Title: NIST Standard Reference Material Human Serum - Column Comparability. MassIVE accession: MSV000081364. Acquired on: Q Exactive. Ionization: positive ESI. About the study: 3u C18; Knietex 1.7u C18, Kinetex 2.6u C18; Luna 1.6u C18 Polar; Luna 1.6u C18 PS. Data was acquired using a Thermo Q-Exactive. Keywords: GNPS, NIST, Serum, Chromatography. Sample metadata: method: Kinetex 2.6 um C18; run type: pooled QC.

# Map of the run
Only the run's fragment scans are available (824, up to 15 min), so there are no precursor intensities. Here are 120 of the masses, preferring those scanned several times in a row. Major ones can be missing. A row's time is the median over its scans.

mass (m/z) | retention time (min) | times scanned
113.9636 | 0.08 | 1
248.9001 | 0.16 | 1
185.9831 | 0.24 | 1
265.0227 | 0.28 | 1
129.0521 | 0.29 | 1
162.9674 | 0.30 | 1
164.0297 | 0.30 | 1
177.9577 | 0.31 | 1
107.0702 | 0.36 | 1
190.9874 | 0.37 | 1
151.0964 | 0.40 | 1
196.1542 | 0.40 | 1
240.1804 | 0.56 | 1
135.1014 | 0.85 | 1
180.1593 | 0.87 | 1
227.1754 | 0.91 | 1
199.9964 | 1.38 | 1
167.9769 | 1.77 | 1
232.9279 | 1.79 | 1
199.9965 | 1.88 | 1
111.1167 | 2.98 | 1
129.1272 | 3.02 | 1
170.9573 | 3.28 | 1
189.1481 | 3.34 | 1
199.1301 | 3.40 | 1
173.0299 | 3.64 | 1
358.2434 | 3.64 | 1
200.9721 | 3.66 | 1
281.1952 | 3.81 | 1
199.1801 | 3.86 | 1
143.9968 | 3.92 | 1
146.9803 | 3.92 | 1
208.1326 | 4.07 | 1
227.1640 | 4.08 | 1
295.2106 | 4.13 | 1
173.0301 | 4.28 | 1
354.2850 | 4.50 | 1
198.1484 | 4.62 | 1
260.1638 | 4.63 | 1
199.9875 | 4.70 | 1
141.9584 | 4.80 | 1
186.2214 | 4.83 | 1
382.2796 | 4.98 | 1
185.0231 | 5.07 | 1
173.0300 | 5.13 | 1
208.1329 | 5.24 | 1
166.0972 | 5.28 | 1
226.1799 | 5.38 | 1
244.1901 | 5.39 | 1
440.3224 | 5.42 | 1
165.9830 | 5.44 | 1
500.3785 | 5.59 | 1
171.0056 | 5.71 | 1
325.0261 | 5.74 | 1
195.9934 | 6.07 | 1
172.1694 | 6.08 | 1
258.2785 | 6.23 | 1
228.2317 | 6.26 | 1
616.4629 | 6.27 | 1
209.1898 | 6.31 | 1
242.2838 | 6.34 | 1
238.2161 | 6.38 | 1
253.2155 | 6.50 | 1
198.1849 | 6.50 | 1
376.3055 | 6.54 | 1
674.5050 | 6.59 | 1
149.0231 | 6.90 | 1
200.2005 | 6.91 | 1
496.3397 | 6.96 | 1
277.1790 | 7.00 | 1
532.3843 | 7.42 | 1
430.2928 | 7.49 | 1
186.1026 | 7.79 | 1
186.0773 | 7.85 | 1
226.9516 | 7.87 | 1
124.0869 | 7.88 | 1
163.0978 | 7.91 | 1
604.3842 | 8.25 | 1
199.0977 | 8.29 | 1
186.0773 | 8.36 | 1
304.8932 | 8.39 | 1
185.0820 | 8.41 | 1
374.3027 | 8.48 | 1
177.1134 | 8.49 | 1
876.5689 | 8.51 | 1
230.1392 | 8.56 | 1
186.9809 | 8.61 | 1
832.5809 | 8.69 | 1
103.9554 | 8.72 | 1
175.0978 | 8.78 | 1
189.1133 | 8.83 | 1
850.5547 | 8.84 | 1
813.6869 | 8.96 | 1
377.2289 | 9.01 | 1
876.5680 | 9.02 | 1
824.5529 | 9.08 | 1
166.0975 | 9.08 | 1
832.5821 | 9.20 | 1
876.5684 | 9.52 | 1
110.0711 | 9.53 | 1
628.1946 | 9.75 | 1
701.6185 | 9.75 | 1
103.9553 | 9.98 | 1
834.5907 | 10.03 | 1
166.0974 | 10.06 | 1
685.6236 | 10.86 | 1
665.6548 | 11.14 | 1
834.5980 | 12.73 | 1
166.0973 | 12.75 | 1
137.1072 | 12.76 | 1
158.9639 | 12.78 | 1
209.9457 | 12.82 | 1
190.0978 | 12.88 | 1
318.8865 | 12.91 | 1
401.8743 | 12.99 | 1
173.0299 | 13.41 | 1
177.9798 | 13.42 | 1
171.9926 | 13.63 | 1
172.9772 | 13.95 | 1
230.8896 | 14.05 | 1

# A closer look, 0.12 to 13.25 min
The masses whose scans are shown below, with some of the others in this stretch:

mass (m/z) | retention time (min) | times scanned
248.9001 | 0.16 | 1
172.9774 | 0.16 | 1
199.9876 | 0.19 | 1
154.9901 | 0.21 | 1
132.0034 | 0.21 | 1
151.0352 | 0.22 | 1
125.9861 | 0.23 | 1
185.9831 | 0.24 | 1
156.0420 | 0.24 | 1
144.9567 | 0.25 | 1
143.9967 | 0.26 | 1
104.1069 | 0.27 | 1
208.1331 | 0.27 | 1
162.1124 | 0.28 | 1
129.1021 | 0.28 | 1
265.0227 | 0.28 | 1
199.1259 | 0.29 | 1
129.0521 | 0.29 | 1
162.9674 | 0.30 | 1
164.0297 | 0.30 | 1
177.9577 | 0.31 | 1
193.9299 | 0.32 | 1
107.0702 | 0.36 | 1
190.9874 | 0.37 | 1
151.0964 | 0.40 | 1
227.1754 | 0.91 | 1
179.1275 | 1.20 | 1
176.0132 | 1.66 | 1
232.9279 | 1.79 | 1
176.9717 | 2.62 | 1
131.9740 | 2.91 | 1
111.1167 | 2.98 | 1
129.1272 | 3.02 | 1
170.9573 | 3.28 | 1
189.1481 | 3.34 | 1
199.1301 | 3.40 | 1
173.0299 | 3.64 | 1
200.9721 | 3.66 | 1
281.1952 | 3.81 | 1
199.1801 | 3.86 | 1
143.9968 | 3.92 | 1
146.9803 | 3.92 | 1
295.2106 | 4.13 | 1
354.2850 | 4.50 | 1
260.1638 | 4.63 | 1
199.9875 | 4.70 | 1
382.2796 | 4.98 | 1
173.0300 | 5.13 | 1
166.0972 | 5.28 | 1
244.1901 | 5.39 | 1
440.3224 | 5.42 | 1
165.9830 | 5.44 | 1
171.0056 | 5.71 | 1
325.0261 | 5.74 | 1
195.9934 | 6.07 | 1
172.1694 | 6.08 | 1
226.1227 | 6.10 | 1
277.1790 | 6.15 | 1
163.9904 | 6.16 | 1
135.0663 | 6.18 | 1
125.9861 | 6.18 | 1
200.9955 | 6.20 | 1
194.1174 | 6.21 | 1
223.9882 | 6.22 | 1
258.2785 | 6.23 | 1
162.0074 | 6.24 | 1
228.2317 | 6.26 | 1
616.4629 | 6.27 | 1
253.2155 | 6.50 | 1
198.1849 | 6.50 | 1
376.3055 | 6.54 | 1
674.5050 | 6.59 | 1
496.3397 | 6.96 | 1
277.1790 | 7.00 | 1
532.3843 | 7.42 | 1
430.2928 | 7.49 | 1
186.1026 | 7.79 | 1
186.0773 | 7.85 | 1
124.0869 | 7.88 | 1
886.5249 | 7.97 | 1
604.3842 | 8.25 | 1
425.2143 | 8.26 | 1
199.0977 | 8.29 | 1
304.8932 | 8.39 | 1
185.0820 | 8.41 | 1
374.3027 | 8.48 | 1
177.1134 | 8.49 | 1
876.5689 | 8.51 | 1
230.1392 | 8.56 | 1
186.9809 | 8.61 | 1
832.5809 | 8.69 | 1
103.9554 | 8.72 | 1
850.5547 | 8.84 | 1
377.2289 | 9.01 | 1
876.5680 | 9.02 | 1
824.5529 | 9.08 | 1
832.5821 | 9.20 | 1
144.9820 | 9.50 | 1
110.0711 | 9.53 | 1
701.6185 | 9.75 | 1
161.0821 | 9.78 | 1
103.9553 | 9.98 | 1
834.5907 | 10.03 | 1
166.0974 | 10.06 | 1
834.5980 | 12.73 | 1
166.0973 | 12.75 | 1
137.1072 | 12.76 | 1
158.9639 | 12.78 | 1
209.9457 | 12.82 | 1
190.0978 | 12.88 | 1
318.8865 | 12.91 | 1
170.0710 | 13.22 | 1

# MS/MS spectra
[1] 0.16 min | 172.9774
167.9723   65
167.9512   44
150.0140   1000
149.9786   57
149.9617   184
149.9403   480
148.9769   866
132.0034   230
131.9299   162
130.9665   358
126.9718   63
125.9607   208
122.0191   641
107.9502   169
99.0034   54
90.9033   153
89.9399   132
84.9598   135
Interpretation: Likely inorganic or metal-containing ion.

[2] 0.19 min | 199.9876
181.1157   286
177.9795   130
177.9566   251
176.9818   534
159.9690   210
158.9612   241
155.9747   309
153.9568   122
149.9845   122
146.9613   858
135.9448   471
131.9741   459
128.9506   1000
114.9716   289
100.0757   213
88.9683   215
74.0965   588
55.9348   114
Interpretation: Likely inorganic or metal-containing ion.

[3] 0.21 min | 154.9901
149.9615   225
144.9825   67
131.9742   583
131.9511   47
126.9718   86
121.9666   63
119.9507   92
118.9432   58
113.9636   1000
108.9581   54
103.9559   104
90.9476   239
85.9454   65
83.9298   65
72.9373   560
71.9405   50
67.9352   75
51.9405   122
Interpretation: Likely inorganic or metal-containing ion.

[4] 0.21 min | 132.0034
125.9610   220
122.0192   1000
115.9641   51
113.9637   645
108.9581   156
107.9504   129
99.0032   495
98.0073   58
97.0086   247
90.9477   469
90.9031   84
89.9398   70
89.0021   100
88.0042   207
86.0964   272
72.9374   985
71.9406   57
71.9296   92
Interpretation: Unassigned.

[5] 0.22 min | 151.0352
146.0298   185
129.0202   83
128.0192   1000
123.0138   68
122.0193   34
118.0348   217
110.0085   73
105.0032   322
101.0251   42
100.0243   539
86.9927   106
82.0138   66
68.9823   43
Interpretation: Probably not a sample metabolite as such: magnesium adduct ion, MgC5H7N2O2+.

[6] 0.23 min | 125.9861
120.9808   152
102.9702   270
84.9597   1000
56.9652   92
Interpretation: Probably not a sample metabolite as such: calcium adduct ion, CaC3H4NO2+.

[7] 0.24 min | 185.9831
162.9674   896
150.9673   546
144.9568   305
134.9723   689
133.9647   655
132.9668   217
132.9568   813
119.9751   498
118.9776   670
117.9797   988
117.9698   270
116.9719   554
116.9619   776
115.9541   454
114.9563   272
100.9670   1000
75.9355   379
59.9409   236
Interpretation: Likely inorganic or metal-containing ion.

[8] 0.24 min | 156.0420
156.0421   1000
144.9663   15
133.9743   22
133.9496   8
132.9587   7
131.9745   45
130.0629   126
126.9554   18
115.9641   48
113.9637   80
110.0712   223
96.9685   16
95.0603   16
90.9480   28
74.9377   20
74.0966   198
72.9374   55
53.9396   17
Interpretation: Likely inorganic or metal-containing ion. A better scan would help confirm this.

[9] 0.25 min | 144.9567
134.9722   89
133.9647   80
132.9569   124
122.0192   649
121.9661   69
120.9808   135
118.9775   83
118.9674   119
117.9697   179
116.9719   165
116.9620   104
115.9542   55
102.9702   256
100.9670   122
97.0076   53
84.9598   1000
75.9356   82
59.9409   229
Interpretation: Likely inorganic or metal-containing ion.

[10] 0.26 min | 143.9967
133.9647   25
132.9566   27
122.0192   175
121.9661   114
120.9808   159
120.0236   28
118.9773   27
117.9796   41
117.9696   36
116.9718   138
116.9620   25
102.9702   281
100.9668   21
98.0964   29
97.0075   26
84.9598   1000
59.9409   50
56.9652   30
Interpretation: Likely inorganic or metal-containing ion.

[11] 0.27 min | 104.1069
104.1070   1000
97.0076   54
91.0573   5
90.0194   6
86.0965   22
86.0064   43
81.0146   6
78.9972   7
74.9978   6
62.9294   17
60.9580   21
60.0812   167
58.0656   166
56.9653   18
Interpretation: Ion formula C5H14NO+; adduct and structure open. Class: Organonitrogen compounds. A better scan would help confirm this.
Assigned peaks: m/z 58.0656 C3H8N+; m/z 60.0812 C3H10N+; m/z 86.0965 C5H12N+; m/z 104.1070 C5H14NO+ precursor

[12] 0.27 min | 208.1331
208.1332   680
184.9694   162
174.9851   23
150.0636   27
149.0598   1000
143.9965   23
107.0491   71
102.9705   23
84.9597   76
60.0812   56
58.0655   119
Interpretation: Ion formula C12H18NO2+; adduct and structure open. A better scan would help confirm this.
Assigned peaks: m/z 58.0655 C3H8N+; m/z 60.0812 C3H10N+; m/z 107.0491 C7H7O+; m/z 149.0598 C9H9O2+; m/z 208.1332 C12H18NO2+ precursor

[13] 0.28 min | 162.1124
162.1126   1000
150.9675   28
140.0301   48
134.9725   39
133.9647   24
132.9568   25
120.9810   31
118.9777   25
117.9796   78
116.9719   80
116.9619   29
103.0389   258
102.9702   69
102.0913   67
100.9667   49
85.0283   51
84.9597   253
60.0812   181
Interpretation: Ion formula C7H16NO3+; adduct and structure open.

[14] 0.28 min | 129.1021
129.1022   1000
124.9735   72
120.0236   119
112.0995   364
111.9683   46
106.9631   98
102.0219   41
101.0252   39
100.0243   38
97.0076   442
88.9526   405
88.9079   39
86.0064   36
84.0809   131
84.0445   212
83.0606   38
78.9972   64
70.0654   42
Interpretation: Best ion formula, uncertain: C6H13N2O+.

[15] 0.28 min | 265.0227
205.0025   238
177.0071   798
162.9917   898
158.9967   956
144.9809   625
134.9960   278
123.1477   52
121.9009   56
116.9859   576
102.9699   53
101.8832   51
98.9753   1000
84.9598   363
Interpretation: Probably not a sample metabolite as such: calcium adduct ion, CaC5H14O8Na+.

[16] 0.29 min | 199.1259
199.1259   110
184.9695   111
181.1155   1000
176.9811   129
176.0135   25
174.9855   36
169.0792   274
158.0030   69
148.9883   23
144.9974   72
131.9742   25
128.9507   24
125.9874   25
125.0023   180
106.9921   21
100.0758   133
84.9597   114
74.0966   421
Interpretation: Losses from the precursor: H2O to 181.1155.

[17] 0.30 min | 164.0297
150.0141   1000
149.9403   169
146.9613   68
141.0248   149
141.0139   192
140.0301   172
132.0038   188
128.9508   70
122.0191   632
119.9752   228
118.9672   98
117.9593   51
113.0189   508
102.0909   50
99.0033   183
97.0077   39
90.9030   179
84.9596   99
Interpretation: Losses from the precursor: CH4O to 132.0038, C2H2O to 122.0191.

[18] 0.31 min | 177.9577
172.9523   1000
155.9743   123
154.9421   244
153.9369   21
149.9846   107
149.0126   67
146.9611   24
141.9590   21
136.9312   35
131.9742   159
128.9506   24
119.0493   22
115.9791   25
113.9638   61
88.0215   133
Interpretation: Likely inorganic or metal-containing ion.

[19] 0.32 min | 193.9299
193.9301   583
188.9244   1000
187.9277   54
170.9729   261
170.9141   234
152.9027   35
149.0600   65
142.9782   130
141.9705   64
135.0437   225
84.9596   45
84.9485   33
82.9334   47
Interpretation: Likely inorganic or metal-containing ion.

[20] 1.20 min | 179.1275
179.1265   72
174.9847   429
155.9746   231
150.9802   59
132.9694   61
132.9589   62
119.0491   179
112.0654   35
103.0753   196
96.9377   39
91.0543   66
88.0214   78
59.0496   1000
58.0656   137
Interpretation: Best ion formula, uncertain: C8H19O4+. This spectrum alone may not be enough to confirm it.
Assigned peaks: m/z 59.0496 C3H7O+; m/z 91.0543 C7H7+; m/z 103.0753 C5H11O2+; m/z 179.1265 C8H19O4+ precursor
Candidates for C8H18O4 [M+H]+, with the chance of each: 2-(2-(2-ethoxyethoxy)ethoxy)ethanol, COCCOCCOCCOC, p=0.20; something else, p=0.80

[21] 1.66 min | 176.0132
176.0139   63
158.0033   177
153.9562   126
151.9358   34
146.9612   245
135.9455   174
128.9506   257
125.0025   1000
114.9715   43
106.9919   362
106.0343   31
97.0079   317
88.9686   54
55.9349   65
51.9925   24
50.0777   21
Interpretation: Losses from the precursor: H2O to 158.0033. Ranked ion formulas (unconfirmed): C4H6N3O3S+, score 0.12.

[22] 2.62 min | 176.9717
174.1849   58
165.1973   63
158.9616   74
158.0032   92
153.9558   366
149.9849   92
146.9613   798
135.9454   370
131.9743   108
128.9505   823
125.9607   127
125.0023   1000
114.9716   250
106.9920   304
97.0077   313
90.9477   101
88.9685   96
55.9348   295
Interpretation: Likely inorganic or metal-containing ion.

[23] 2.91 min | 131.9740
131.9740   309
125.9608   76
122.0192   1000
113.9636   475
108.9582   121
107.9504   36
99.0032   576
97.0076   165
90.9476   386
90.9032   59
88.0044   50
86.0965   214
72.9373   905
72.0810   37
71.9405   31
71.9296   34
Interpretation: Likely inorganic or metal-containing ion.

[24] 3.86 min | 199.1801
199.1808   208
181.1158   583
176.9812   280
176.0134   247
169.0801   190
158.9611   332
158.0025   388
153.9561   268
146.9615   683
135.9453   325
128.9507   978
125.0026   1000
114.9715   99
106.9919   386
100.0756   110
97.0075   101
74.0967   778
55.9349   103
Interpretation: C11H23N2O+; most likely C11H22N2O as [M+H]+. No structure assigned. Much of the strong signal is not assigned to this ion.

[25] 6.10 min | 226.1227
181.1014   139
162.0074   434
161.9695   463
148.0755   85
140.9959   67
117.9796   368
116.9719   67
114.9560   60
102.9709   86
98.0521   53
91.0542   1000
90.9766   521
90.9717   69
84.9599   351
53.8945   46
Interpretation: Best ion formula, uncertain: C15H16NO+. Much of the strong signal is not assigned to this ion.

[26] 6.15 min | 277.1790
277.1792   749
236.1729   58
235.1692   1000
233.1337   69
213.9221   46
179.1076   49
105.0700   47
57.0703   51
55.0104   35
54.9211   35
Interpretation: C17H25O3+; most likely C17H24O3 as [M+H]+. No structure assigned.
Assigned peaks: m/z 57.0703 C4H9+; m/z 105.0700 C8H9+; m/z 179.1076 C11H15O2+; m/z 235.1692 C15H23O2+; m/z 277.1792 C17H25O3+ precursor
Candidates for C17H24O3 [M+H]+, with the chance of each: (2,6-ditert-butyl-4-formylphenyl) acetate, CC(=O)Oc1c(C(C)(C)C)cc(C=O)cc1C(C)(C)C, p=0.38; (2,4-ditert-butyl-6-formylphenyl) acetate, CC(=O)Oc1c(C=O)cc(C(C)(C)C)cc1C(C)(C)C, p=0.05; (3,6-ditert-butyl-2-formylphenyl) acetate, CC(=O)Oc1c(C(C)(C)C)ccc(C(C)(C)C)c1C=O, p=0.03; CC(=O)OC=C1C=C(C(C)(C)C)C(=O)C(C(C)(C)C)=C1, p=0.03; something else, p=0.51

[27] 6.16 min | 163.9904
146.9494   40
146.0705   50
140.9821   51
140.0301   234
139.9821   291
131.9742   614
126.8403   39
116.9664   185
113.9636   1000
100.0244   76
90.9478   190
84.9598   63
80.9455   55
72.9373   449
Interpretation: Likely inorganic or metal-containing ion.

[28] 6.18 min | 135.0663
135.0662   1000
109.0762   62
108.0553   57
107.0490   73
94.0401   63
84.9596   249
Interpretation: C6H7N4+; most likely C6H6N4 as [M+H]+. No structure assigned.

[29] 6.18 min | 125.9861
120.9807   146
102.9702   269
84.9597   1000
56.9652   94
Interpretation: Probably not a sample metabolite as such: calcium adduct ion, CaC3H4NO2+.

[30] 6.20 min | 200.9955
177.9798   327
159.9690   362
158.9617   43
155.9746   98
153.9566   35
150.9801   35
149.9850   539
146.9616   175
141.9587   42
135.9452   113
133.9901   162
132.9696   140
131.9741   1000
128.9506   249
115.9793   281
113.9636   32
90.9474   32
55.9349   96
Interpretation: Likely inorganic or metal-containing ion.

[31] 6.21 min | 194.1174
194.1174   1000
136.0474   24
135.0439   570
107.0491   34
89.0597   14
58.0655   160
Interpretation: C11H16NO2+; most likely C11H16NO2 as [M]+. No structure assigned.
Assigned peaks: m/z 58.0655 C3H8N+; m/z 107.0491 C7H7O+; m/z 135.0439 C8H7O2+; m/z 194.1174 C11H16NO2+ precursor
Candidates for C11H16NO2 [M]+, with the chance of each: (4-carboxyphenyl)methyl-trimethylazanium, C[N+](C)(C)Cc1ccc(C(=O)O)cc1, p=0.56; (3-carboxyphenyl)methyl-trimethylazanium, C[N+](C)(C)Cc1cccc(C(=O)O)c1, p=0.06; something else, p=0.38

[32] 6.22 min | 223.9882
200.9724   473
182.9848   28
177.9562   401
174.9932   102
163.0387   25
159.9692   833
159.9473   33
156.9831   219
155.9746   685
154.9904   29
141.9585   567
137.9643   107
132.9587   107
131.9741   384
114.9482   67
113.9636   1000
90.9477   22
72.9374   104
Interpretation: Likely inorganic or metal-containing ion.

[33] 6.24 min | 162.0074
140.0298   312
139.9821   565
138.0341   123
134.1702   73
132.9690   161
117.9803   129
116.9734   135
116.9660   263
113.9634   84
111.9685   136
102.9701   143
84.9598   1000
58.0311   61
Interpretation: Likely inorganic or metal-containing ion.

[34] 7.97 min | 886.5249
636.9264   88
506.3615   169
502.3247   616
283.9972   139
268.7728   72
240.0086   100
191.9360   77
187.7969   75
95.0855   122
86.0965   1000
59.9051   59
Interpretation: No confident match or formula.

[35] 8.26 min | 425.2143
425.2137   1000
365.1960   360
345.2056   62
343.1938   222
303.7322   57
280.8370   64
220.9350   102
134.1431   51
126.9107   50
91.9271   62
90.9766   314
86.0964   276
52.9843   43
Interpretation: Tentatively CC(C)C(=O)Nc1nc2c(ncn2C2CC(OC(=O)C(C)C)C(CO)O2)c(=O)[nH]1 (C18H25N5O6, [M+NH4]+).

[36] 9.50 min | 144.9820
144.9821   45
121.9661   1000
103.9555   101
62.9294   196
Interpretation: Likely inorganic or metal-containing ion.

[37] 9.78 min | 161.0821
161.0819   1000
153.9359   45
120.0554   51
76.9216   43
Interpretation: Best ion formula, uncertain: C8H9N4+.

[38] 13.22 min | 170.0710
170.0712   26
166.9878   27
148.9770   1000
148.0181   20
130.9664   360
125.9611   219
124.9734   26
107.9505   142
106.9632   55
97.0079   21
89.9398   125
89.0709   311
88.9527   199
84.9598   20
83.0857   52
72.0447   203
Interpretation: Unknown.

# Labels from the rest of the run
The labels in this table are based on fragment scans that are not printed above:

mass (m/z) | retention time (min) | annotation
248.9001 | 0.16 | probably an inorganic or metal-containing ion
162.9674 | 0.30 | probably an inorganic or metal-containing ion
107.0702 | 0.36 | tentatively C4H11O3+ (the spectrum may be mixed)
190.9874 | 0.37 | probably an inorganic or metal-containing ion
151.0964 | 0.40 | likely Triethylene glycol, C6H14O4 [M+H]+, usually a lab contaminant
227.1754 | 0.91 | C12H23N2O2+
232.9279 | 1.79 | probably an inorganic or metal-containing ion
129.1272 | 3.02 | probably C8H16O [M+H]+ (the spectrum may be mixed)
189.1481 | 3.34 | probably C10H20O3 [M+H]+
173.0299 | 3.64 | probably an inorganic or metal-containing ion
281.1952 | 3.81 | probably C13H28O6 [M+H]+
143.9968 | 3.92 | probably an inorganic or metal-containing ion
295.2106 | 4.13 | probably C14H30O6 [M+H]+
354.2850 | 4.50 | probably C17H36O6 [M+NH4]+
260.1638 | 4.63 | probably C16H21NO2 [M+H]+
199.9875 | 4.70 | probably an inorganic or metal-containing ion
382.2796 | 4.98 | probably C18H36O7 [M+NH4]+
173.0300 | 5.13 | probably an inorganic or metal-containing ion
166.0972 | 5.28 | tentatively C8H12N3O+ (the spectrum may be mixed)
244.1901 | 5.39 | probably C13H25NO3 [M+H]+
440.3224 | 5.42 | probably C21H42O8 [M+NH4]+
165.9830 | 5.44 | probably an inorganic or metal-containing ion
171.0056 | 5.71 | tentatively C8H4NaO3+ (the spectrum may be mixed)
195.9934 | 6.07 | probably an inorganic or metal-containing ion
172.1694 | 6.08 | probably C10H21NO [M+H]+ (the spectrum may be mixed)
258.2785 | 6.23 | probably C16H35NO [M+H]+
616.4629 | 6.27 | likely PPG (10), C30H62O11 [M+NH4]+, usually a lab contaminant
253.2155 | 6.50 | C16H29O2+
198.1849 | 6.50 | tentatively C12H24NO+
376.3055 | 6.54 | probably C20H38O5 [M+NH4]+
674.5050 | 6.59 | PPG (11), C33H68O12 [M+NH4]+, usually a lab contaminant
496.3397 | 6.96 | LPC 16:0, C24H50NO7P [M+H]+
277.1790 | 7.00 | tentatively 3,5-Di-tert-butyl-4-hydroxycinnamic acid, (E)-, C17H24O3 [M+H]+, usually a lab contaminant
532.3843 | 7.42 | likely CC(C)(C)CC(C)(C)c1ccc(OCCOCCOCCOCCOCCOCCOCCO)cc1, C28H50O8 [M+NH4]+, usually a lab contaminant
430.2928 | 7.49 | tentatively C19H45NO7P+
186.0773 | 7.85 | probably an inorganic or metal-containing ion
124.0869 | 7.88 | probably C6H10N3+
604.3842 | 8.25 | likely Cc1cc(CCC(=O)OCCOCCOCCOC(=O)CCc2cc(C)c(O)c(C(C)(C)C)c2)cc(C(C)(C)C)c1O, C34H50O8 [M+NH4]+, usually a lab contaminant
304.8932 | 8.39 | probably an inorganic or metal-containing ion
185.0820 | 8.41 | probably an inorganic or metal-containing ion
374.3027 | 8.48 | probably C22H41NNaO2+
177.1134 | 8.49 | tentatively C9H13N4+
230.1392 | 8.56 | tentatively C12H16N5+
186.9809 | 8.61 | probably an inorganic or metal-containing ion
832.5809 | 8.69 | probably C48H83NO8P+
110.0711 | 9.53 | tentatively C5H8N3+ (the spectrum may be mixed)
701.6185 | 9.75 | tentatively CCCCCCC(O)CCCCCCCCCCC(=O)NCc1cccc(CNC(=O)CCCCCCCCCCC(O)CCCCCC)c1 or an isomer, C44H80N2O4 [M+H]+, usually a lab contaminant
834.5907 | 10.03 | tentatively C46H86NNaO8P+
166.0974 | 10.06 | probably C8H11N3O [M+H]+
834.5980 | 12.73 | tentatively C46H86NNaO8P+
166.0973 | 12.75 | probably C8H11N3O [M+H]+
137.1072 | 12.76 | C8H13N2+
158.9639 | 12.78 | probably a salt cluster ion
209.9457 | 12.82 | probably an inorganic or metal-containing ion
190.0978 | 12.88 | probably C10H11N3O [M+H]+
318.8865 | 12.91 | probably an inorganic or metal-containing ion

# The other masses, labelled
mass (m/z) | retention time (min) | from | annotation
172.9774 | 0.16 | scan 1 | probably an inorganic or metal-containing ion
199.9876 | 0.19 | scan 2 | probably an inorganic or metal-containing ion
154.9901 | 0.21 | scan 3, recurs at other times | probably an inorganic or metal-containing ion (perhaps background, or a peak's tail)
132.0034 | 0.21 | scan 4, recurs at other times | not assigned (perhaps background, or a peak's tail)
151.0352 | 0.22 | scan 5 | probably a magnesium adduct ion
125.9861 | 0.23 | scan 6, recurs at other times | probably a calcium adduct ion (perhaps background, or a peak's tail)
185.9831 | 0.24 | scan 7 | probably an inorganic or metal-containing ion
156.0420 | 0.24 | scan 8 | probably an inorganic or metal-containing ion
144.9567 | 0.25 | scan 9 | probably an inorganic or metal-containing ion
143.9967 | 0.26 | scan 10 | probably an inorganic or metal-containing ion
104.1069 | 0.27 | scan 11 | probably C5H14NO+
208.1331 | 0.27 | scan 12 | probably C12H18NO2+
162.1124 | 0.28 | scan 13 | probably C7H16NO3+
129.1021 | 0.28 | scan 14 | tentatively C6H13N2O+
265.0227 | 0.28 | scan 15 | probably a calcium adduct ion
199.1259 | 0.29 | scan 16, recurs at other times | not assigned (perhaps background, or a peak's tail)
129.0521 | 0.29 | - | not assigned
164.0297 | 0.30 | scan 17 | not assigned
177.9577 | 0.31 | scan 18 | probably an inorganic or metal-containing ion
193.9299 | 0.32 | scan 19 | probably an inorganic or metal-containing ion
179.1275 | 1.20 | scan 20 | tentatively C8H19O4+
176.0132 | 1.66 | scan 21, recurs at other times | not assigned (perhaps background, or a peak's tail)
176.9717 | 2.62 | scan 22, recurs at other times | probably an inorganic or metal-containing ion (perhaps background, or a peak's tail)
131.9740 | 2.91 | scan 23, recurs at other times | probably an inorganic or metal-containing ion (perhaps background, or a peak's tail)
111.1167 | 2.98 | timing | probably [M+H-H2O]+ of the molecule that gives 129.1272 (C8H16O)
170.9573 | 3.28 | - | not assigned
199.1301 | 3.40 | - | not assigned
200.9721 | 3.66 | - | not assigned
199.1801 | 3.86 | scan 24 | probably C11H22N2O [M+H]+ (the spectrum may be mixed)
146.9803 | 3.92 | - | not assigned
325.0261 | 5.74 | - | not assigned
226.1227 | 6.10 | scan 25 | tentatively C15H16NO+ (the spectrum may be mixed)
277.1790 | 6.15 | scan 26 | probably C17H24O3 [M+H]+
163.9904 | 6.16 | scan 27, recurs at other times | probably an inorganic or metal-containing ion (perhaps background, or a peak's tail)
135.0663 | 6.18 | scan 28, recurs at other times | probably C6H6N4 [M+H]+ (perhaps background, or a peak's tail)
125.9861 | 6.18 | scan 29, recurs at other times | probably a calcium adduct ion (perhaps background, or a peak's tail)
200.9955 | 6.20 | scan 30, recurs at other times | probably an inorganic or metal-containing ion (perhaps background, or a peak's tail)
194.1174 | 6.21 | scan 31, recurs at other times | probably C11H16NO2 [M]+ (perhaps background, or a peak's tail)
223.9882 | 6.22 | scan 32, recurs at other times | probably an inorganic or metal-containing ion (perhaps background, or a peak's tail)
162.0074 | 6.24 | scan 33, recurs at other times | probably an inorganic or metal-containing ion (perhaps background, or a peak's tail)
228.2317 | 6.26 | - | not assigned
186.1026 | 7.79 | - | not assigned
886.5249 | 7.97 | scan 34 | not assigned
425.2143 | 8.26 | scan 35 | tentatively CC(C)C(=O)Nc1nc2c(ncn2C2CC(OC(=O)C(C)C)C(CO)O2)c(=O)[nH]1, C18H25N5O6 [M+NH4]+
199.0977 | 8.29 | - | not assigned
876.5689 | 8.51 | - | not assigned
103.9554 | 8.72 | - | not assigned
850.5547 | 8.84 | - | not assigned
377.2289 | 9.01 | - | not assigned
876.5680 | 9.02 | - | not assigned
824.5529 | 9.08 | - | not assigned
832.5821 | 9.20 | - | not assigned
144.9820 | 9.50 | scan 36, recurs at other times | probably an inorganic or metal-containing ion (perhaps background, or a peak's tail)
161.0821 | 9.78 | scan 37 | tentatively C8H9N4+
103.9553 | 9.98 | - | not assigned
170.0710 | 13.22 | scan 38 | not assigned

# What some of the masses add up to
- At 3.02 min, 2 masses probably come from one molecule, C8H16O: 129.1272 [M+H]+ and 111.1167 [M+H-H2O]+.